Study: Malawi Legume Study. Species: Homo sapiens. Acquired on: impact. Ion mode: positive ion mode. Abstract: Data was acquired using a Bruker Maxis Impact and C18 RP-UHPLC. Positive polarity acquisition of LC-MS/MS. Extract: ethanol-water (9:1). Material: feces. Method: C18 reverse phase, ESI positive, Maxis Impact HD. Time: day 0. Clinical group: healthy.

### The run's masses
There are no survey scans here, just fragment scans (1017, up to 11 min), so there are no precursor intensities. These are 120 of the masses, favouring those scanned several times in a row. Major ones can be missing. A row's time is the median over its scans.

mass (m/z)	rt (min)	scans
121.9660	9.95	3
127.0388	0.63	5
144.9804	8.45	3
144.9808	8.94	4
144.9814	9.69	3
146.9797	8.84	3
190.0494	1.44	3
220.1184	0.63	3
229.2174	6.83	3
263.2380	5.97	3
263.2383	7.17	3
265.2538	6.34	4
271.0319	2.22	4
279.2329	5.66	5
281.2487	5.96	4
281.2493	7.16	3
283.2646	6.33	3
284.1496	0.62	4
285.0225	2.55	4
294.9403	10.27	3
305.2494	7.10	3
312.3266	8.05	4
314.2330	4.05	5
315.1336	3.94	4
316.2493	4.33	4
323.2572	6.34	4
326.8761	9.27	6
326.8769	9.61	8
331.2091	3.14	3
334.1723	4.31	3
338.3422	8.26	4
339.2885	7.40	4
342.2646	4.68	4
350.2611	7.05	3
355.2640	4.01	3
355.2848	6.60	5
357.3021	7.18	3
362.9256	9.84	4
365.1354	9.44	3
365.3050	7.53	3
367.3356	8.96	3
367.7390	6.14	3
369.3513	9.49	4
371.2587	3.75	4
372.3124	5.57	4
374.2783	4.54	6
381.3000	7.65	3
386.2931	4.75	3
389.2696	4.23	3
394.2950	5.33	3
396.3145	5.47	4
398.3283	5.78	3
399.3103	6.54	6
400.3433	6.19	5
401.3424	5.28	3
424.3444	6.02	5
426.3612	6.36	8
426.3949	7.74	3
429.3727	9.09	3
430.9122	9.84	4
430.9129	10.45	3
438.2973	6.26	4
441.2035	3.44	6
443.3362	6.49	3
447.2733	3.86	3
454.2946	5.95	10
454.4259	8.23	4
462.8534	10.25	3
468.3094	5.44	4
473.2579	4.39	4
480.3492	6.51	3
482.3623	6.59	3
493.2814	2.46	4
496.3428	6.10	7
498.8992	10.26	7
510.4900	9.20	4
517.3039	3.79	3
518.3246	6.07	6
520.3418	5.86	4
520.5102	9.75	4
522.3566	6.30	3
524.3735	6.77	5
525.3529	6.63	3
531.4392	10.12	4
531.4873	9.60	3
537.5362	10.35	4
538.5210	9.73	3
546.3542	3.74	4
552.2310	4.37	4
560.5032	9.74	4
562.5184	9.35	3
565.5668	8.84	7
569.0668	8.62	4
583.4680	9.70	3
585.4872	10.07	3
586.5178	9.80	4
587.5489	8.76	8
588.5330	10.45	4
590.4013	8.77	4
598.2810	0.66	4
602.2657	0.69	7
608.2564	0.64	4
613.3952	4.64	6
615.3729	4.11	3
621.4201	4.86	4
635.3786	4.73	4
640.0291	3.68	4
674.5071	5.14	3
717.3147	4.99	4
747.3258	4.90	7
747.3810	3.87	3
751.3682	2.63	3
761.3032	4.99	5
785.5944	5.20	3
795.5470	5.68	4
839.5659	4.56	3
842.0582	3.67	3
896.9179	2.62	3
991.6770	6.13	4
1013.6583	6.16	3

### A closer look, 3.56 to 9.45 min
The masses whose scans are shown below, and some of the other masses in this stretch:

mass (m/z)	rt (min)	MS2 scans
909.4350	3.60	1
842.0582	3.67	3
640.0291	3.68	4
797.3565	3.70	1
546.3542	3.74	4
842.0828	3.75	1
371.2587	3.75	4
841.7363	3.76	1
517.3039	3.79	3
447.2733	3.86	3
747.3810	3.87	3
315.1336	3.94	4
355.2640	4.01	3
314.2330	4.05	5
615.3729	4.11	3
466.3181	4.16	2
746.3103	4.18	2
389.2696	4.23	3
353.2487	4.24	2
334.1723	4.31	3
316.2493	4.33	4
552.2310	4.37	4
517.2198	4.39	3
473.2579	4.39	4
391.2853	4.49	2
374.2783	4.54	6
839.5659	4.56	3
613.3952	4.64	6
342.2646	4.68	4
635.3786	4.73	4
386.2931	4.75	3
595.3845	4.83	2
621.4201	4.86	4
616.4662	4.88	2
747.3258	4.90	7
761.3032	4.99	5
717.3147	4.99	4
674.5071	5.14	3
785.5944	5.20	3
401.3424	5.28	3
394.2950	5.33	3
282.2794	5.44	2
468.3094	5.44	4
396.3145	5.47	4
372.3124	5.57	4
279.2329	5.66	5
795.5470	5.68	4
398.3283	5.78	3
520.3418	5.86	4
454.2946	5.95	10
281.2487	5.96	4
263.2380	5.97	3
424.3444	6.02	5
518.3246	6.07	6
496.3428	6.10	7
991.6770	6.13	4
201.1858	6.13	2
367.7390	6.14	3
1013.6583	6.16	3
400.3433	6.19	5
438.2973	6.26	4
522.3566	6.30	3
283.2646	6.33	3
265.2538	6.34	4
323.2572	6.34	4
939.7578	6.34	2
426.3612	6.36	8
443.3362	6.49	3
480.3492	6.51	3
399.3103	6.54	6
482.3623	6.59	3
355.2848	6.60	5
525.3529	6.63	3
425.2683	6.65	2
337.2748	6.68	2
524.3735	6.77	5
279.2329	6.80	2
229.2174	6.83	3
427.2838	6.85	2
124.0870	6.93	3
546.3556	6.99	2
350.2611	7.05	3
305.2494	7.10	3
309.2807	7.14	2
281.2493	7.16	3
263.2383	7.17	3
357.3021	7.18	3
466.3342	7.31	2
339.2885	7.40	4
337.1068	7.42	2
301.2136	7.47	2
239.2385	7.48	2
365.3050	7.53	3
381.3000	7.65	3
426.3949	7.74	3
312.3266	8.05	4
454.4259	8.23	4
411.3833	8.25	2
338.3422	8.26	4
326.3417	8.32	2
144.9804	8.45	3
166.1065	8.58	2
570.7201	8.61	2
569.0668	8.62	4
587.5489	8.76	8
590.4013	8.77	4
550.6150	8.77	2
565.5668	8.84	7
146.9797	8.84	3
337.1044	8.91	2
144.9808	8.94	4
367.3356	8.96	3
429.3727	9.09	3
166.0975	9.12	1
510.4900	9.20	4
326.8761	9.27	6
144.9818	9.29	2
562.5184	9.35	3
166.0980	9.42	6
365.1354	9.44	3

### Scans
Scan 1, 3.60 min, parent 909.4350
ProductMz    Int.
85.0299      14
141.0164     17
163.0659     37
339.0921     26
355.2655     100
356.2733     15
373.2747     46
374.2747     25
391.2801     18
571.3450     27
Best ion formula, uncertain: C42H69O21+. Confidence 0.88.
Annotated peaks:
  339.0921 C12H19O11+
  355.2655 C24H35O2+
  356.2733 C24H36O2+•
  373.2747 C24H37O3+
  571.3450 C30H51O10+

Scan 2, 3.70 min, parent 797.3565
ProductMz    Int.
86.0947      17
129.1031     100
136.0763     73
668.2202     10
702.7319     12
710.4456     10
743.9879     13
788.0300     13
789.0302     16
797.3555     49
Fragments with one fitting formula: 136.0763 C8H10NO+, 129.1031 C6H13N2O+. Commonly read as 136.0763 (tyrosine immonium), though other structures fit.

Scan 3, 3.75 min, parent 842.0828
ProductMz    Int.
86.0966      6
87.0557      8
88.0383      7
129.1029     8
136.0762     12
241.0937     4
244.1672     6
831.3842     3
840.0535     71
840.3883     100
Fragments with one fitting formula: 136.0762 C8H10NO+, 129.1029 C6H13N2O+, 87.0557 C3H7N2O+, 86.0966 C5H12N+.

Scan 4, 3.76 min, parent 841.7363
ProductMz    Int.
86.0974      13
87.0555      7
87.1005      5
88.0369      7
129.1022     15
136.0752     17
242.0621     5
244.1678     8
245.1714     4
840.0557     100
Fragments with one fitting formula: 87.0555 C3H7N2O+, 86.0974 C5H12N+.

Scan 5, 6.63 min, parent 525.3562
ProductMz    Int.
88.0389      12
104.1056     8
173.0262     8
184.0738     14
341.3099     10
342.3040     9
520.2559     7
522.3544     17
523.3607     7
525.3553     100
Fragments with one fitting formula: 88.0389 C3H6NO2+.

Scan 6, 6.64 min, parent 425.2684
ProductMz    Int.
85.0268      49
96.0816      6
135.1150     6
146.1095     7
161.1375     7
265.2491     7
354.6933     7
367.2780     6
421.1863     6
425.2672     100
Best ion formula, uncertain: C27H37O4+. A better scan would help confirm this.

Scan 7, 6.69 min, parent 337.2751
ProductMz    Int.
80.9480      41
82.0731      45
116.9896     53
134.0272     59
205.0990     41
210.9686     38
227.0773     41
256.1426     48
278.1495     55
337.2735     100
Best ion formula, uncertain: C21H37O3+. A better scan would help confirm this.

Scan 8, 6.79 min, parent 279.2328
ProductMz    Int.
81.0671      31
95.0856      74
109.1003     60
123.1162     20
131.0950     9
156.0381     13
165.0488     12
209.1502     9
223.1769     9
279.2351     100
Fragments with one fitting formula: 123.1162 C9H15+, 95.0856 C7H11+.

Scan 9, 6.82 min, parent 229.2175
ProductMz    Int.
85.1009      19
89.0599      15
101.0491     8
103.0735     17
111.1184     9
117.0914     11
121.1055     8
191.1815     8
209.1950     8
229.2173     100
Fragments with one fitting formula: 89.0599 C4H9O2+, 85.1009 C6H13+. Commonly read as 89.0599 (polyethylene glycol unit), though other structures fit.

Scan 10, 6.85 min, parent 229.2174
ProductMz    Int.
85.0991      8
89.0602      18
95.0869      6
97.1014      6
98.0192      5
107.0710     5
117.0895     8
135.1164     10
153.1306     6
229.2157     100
Ion formula C14H29O2+; adduct and structure open.

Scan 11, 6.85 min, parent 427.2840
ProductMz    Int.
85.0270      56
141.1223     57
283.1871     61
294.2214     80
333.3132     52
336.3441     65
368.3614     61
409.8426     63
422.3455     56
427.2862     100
Best ion formula, uncertain: C25H40NaO4+. A better scan would help confirm this.

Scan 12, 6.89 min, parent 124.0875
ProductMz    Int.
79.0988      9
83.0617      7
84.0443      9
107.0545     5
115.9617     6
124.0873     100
Best ion formula, uncertain: C6H10N3+. A better scan would help confirm this.

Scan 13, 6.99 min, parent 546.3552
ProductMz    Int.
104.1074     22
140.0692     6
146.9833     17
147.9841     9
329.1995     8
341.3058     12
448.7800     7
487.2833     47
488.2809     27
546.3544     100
Tentatively the lipid LPC 18:0 (C26H54NO7P, [M+Na]+). Confidence 0.68.
Annotated peaks:
  104.1074 C5H14NO+
  140.0692 C5H11NNaO2+
  146.9833 C4H4O4P+
  341.3058 C21H41O3+
  487.2833 C23H45NaO7P+
  546.3544 C26H54NNaO7P+ precursor

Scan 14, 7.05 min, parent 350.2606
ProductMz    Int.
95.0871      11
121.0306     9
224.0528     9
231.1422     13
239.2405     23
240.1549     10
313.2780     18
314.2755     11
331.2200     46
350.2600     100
Unknown.

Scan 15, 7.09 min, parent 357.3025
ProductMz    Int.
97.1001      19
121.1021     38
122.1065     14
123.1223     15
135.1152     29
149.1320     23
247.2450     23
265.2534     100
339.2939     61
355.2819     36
C21H41O4+; most likely C21H40O4 as [M+H]+. No structure assigned.

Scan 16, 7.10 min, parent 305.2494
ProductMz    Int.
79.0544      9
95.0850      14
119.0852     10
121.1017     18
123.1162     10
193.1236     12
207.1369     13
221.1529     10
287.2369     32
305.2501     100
Tentatively the lipid FA 20:4 (C20H32O2, [M+H]+). Confidence 0.59.
Annotated peaks:
  79.0544 C6H7+
  95.0850 C7H11+
  119.0852 C9H11+
  121.1017 C9H13+
  123.1162 C9H15+
  193.1236 C12H17O2+
  207.1369 C13H19O2+
  221.1529 C14H21O2+
  287.2369 C20H31O+
  305.2501 C20H33O2+ precursor

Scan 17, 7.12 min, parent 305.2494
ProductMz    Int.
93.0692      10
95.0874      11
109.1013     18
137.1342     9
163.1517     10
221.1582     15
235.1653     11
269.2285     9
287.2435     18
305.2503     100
Mass differences fit 2 H2O to 269.2285. Fragments with one fitting formula: 109.1013 C8H13+.

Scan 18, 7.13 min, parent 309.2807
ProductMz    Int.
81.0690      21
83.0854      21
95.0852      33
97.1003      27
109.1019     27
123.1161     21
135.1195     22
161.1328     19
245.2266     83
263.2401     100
Ion formula C20H37O2+; adduct and structure open. Confidence 1.00. Likely class: Fatty Acyls.
Annotated peaks:
  81.0690 C6H9+
  83.0854 C6H11+
  95.0852 C7H11+
  97.1003 C7H13+
  109.1019 C8H13+
  123.1161 C9H15+
  161.1328 C12H17+
  245.2266 C18H29+

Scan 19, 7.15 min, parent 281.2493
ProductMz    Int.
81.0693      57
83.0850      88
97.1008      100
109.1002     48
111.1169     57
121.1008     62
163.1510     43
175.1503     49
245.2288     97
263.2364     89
C18H33O2+; most likely C18H32O2 as [M+H]+. No structure assigned.

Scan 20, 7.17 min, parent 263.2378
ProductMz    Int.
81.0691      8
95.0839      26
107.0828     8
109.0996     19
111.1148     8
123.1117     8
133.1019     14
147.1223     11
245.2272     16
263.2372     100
Ion formula C18H31O+; adduct and structure open.

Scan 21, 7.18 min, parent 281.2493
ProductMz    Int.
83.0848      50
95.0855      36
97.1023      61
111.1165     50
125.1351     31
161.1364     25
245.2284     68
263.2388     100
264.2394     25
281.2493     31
C18H33O2+; most likely C18H32O2 as [M+H]+. No structure assigned. Confidence 0.83. Likely class: Fatty Acyls.
Annotated peaks:
  83.0848 C6H11+
  95.0855 C7H11+
  97.1023 C7H13+
  111.1165 C8H15+
  263.2388 C18H31O+
  281.2493 C18H33O2+ precursor

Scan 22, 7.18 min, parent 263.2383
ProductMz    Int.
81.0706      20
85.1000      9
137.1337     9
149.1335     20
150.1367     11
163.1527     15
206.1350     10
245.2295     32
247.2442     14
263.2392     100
Ion formula C18H31O+; adduct and structure open.

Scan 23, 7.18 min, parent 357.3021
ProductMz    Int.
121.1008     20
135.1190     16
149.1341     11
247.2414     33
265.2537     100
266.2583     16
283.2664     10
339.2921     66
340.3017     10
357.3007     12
C21H41O4+; most likely C21H40O4 as [M+H]+. No structure assigned. A better scan would help confirm this. Confidence 0.86.
Annotated peaks:
  121.1008 C9H13+
  247.2414 C18H31+
  265.2537 C18H33O+
  339.2921 C21H39O3+
  357.3007 C21H41O4+ precursor

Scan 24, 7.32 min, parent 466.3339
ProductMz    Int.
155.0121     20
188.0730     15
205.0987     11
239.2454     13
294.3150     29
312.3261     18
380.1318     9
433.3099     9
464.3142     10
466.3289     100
Best ion formula, uncertain: C23H49NO6P+. A better scan would help confirm this.

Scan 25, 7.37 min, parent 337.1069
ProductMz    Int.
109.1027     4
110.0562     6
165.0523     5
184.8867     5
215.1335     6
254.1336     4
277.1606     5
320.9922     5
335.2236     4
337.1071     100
Best ion formula, uncertain: C18H18NaO5+. This ion alone may not settle the call.

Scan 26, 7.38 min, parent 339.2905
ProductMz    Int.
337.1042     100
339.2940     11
Best ion formula, uncertain: C21H39O3+. A better scan would help confirm this. Much of the strong signal is not assigned to this ion.

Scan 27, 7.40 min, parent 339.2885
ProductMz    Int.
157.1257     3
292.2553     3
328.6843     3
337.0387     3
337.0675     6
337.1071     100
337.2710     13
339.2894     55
Best ion formula, uncertain: C21H39O3+. A better scan would help confirm this.

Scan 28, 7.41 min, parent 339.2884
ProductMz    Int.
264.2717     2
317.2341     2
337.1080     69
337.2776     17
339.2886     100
Best ion formula, uncertain: C21H39O3+. A better scan would help confirm this.

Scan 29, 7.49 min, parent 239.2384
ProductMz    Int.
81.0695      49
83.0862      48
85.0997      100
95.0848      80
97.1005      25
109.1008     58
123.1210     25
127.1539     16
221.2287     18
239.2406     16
C16H31O+; most likely C16H32O2 as [M+H-H2O]+. No structure assigned. Confidence 0.84. Likely class: Fatty Acyls. A better scan would help confirm this.
Ranked candidates for C16H32O2 [M+H-H2O]+:
  Palmitic acid, CCCCCCCCCCCCCCCC(=O)O 0.42
  2,3-dimethyltetradecanoic acid, CCCCCCCCCCCC(C)C(C)C(=O)O 0.03
  something else 0.55
Annotated peaks:
  81.0695 C6H9+
  83.0862 C6H11+
  95.0848 C7H11+
  97.1005 C7H13+
  109.1008 C8H13+

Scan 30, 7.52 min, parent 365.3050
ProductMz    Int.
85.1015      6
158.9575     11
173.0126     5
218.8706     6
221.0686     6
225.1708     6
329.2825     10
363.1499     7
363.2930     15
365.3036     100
Best ion formula, uncertain: C23H41O3+. A better scan would help confirm this.

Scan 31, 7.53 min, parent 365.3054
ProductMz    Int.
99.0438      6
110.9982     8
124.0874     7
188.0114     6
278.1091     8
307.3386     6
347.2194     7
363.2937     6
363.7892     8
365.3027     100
Best ion formula, uncertain: C23H41O3+. A better scan would help confirm this.

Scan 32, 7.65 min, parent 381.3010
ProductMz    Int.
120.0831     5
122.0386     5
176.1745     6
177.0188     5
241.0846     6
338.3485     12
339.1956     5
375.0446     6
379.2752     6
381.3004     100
Best ion formula, uncertain: C23H41O4+. A better scan would help confirm this.

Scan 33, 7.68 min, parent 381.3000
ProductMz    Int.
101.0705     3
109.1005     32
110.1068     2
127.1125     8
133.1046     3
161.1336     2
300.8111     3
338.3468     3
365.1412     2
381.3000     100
Best ion formula, uncertain: C23H41O4+. Confidence 0.55.
Ranked candidates for C23H40O4 [M+H]+:
  C=C(C)C(=O)OCC1CCC(COC(=O)C(CC(C)(C)C)C(C)(C)C)CC1 0.19
  CCC1(CC)OC(C)(C)OC1CCOC(C)C1CCC2C(=O)CCCC21C 0.12
  something else 0.69
Annotated peaks:
  109.1005 C8H13+
  127.1125 C8H15O+
  161.1336 C12H17+
  381.3000 C23H41O4+ precursor

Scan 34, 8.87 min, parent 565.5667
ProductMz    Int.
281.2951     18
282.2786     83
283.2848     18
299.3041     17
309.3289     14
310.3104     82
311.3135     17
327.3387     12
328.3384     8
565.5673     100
[M+H]+ of C36H72N2O2; probably N-[2-(hexadecanoylamino)ethyl]octadecanamide, CCCCCCCCCCCCCCCCCC(=O)NCCNC(=O)CCCCCCCCCCCCCCC or a near isomer. Confidence 0.72.
Annotated peaks:
  281.2951 C18H37N2+
  282.2786 C18H36NO+
  299.3041 C18H39N2O+
  310.3104 C20H40NO+
  327.3387 C20H43N2O+
  565.5673 C36H73N2O2+ precursor

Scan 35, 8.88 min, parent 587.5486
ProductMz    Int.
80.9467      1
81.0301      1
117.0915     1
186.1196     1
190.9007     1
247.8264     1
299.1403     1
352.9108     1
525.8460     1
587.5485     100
Appears at about the same time as scan 34, and the two masses fit one molecule, C36H72N2O2, as [M+H]+ there and [M+Na]+ here. So this ion is probably C36H72N2NaO2+.

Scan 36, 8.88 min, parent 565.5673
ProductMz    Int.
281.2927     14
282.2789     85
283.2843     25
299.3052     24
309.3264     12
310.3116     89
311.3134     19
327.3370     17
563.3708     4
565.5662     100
[M+H]+ of C36H72N2O2; probably N-[2-(hexadecanoylamino)ethyl]octadecanamide, CCCCCCCCCCCCCCCCCC(=O)NCCNC(=O)CCCCCCCCCCCCCCC or a near isomer. Confidence 0.73. Likely class: Fatty Acyls.
Annotated peaks:
  282.2789 C18H36NO+
  299.3052 C18H39N2O+
  309.3264 C20H41N2+
  310.3116 C20H40NO+
  327.3370 C20H43N2O+
  565.5662 C36H73N2O2+ precursor

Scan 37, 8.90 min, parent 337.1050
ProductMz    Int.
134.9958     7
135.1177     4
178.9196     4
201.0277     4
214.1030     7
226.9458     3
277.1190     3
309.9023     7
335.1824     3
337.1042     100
Best ion formula, uncertain: C18H18NaO5+. A better scan would help confirm this.

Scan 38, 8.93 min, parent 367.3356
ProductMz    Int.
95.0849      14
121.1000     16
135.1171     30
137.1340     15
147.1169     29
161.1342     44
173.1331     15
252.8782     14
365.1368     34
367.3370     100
Ion formula C27H43+; adduct and structure open. A better scan would help confirm this.

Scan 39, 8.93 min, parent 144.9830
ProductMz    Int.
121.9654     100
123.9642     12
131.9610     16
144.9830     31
Reads as inorganic or metal-containing ion. Confidence 0.80.

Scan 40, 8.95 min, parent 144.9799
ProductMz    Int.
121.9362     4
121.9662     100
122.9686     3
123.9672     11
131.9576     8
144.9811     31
Reads as inorganic or metal-containing ion. Confidence 0.80.

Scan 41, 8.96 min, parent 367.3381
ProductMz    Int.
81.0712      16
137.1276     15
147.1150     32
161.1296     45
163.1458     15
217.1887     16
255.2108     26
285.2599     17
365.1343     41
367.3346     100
Best ion formula, uncertain: C27H43+. Much of the strong signal is not assigned to this ion.

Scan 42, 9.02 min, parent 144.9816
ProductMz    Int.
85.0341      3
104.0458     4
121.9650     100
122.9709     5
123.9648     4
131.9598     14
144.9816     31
Reads as inorganic or metal-containing ion. Confidence 0.80.

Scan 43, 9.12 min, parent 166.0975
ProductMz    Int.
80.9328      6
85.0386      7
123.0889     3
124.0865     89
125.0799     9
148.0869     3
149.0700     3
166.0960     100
Candidate ion formulas, none certain: C8H12N3O+ 0.91. Top candidate: [M+H]+ of C8H11N3O. Mass differences fit C2H2O to 124.0865. Fragments with one fitting formula: 124.0865 C6H10N3+.

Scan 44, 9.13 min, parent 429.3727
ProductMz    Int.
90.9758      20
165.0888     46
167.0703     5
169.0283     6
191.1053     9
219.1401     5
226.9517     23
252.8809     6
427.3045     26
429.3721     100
Ion formula C29H49O2+; adduct and structure open. A better scan would help confirm this. Much of the strong signal is not assigned to this ion.

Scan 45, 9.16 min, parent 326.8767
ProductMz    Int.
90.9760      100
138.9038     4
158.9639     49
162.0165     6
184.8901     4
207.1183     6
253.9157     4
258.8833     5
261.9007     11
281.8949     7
Probably not a sample metabolite as such: salt cluster ion, C2H4O4Cl2F3Na3K+. Confidence 0.94.

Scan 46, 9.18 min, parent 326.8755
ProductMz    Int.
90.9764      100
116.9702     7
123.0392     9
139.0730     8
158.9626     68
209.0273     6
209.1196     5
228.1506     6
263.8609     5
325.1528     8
Probably not a sample metabolite as such: salt cluster ion, C2H4O4Cl2F3Na3K+. Confidence 0.97.

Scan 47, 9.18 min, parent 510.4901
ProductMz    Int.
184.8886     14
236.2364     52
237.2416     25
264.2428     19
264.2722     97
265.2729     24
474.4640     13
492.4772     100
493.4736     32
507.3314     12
C32H64NO3+; most likely C32H63NO3 as [M+H]+. No structure assigned. Much of the strong signal is not assigned to this ion.

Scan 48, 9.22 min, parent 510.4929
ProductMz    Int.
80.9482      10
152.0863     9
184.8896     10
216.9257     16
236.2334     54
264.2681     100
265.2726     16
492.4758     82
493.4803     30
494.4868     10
C32H64NO3+; most likely C32H63NO3 as [M+H]+. No structure assigned. A better scan would help confirm this. Confidence 0.72.
Annotated peaks:
  264.2681 C18H34N+
  492.4758 C32H62NO2+

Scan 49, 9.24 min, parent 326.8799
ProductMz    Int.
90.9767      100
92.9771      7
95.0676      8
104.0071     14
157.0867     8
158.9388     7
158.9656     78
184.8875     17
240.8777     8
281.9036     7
Probably not a sample metabolite as such: salt cluster ion, C2H4O4Cl2F3Na3K+. A better scan would help confirm this. Confidence 0.91.

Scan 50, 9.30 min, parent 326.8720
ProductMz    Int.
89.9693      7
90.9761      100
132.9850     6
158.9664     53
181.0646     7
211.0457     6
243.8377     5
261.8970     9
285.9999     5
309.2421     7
Reads as inorganic or metal-containing ion. Confidence 0.80.

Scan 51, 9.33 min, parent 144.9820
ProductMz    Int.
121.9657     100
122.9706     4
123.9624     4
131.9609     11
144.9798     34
Reads as inorganic or metal-containing ion. Confidence 0.80.

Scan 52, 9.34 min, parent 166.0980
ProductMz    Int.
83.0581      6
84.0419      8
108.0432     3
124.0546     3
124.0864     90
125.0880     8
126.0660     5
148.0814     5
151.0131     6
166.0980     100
C8H12N3O+; most likely C8H11N3O as [M+H]+. No structure assigned. A better scan would help confirm this. Confidence 0.91.
Annotated peaks:
  124.0864 C6H10N3+
  126.0660 C5H8N3O+
  166.0980 C8H12N3O+ precursor

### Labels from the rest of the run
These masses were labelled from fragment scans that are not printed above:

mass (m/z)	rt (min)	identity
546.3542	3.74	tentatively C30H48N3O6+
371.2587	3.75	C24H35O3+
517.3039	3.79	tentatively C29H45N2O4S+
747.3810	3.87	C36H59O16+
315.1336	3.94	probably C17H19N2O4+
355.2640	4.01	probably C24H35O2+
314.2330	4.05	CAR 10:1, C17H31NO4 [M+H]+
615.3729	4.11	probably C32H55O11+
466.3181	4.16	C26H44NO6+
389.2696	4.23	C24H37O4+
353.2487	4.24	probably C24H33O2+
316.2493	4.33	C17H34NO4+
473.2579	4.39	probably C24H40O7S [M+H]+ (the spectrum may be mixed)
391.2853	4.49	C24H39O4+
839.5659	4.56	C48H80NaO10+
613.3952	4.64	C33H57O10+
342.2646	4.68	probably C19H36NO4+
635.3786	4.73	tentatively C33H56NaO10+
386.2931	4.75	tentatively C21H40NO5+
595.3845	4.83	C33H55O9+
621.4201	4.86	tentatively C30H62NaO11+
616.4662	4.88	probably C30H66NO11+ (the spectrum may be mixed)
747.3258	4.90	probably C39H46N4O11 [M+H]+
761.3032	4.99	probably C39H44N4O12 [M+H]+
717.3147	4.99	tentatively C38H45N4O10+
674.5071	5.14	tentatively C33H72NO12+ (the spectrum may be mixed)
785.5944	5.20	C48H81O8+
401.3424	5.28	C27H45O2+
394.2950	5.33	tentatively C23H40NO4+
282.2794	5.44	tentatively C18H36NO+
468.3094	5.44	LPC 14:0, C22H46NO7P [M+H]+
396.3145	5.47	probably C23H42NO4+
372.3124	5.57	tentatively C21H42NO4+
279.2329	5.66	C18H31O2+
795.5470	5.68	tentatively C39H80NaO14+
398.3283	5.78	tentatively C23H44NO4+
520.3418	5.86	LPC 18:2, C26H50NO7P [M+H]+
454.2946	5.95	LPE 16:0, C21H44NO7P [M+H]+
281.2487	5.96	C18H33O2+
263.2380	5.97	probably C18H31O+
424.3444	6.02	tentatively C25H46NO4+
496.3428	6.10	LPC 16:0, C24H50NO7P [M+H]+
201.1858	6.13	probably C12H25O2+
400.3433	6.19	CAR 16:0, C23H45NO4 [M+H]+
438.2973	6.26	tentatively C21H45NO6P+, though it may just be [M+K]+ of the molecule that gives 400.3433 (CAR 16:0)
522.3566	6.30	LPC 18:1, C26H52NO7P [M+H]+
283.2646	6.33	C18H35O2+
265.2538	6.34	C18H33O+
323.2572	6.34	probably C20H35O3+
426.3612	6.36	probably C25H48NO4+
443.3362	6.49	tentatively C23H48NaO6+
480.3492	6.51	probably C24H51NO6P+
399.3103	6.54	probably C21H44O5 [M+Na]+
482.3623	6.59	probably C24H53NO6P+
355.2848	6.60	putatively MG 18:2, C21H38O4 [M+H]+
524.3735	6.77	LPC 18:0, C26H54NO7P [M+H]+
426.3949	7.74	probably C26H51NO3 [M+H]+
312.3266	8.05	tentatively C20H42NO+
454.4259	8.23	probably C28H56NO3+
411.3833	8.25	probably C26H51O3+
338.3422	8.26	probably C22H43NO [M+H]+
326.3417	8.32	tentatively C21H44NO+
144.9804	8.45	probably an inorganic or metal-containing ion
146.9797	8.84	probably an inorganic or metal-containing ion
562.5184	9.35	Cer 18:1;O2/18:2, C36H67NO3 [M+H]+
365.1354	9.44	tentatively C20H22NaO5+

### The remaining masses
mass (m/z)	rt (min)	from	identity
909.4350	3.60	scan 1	tentatively C42H69O21+
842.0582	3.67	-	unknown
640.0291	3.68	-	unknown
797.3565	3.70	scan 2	unknown
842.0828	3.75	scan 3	unknown
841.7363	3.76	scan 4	unknown
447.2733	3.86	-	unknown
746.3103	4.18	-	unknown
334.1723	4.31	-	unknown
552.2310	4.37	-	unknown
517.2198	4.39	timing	probably [M+2Na-H]+ of the molecule that gives 473.2579 (C24H40O7S)
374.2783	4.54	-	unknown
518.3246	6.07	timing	probably [M+Na]+ of the molecule that gives 496.3428 (LPC 16:0)
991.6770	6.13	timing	probably [2M+H]+ of the molecule that gives 496.3428 (LPC 16:0)
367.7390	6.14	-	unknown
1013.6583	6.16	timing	probably [2M+Na]+ of the molecule that gives 496.3428 (LPC 16:0)
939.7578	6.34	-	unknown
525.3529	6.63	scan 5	unknown
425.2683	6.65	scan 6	tentatively C27H37O4+
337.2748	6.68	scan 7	tentatively C21H37O3+
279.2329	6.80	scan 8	unknown
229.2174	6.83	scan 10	probably C14H29O2+
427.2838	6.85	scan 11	tentatively C25H40NaO4+
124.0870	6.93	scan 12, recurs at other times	tentatively C6H10N3+ (perhaps background, or a peak's tail)
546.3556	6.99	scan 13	tentatively LPC 18:0, C26H54NO7P [M+Na]+
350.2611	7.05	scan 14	unknown
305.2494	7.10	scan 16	tentatively FA 20:4, C20H32O2 [M+H]+
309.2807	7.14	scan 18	C20H37O2+
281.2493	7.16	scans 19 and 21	probably C18H32O2 [M+H]+
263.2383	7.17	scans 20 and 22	probably C18H31O+
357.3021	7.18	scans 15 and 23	probably C21H40O4 [M+H]+
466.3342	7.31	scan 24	tentatively C23H49NO6P+
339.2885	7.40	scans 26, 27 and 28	tentatively C21H39O3+ (the spectrum may be mixed)
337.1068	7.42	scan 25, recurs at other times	tentatively C18H18NaO5+ (perhaps background, or a peak's tail)
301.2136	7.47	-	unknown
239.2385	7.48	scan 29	probably C16H32O2 [M+H-H2O]+
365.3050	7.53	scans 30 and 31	tentatively C23H41O3+
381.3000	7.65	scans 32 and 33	tentatively C23H41O4+
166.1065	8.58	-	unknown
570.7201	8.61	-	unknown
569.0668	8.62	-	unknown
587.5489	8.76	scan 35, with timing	probably [M+Na]+ of the molecule that gives 565.5668 (likely N-[2-(hexadecanoylamino)ethyl]octadecanamide or an isomer), usually a lab contaminant
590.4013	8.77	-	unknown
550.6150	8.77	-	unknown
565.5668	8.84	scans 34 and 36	likely N-[2-(hexadecanoylamino)ethyl]octadecanamide or an isomer, C36H72N2O2 [M+H]+, usually a lab contaminant
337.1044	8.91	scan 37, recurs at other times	tentatively C18H18NaO5+ (perhaps background, or a peak's tail)
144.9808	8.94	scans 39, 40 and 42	probably an inorganic or metal-containing ion
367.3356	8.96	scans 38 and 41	probably C27H43+
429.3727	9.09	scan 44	probably C29H49O2+ (the spectrum may be mixed)
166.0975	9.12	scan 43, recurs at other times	unknown (perhaps background, or a peak's tail)
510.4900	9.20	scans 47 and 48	probably C32H63NO3 [M+H]+ (the spectrum may be mixed)
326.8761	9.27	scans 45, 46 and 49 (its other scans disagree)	probably a salt cluster ion
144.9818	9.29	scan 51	probably an inorganic or metal-containing ion
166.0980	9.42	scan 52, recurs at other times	probably C8H11N3O [M+H]+ (perhaps background, or a peak's tail)

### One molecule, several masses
- At 4.39 min, 2 masses probably come from one molecule, C24H40O7S: 473.2579 [M+H]+ and 517.2198 [M+2Na-H]+.
- At 6.10 min, 4 masses probably come from one molecule, LPC 16:0 (C24H50NO7P): 496.3428 [M+H]+, 518.3246 [M+Na]+, 991.6770 [2M+H]+ and 1013.6583 [2M+Na]+.
- At 8.84 min, 2 masses probably come from one molecule, likely N-[2-(hexadecanoylamino)ethyl]octadecanamide or an isomer (C36H72N2O2), usually a lab contaminant: 565.5668 [M+H]+ and 587.5489 [M+Na]+.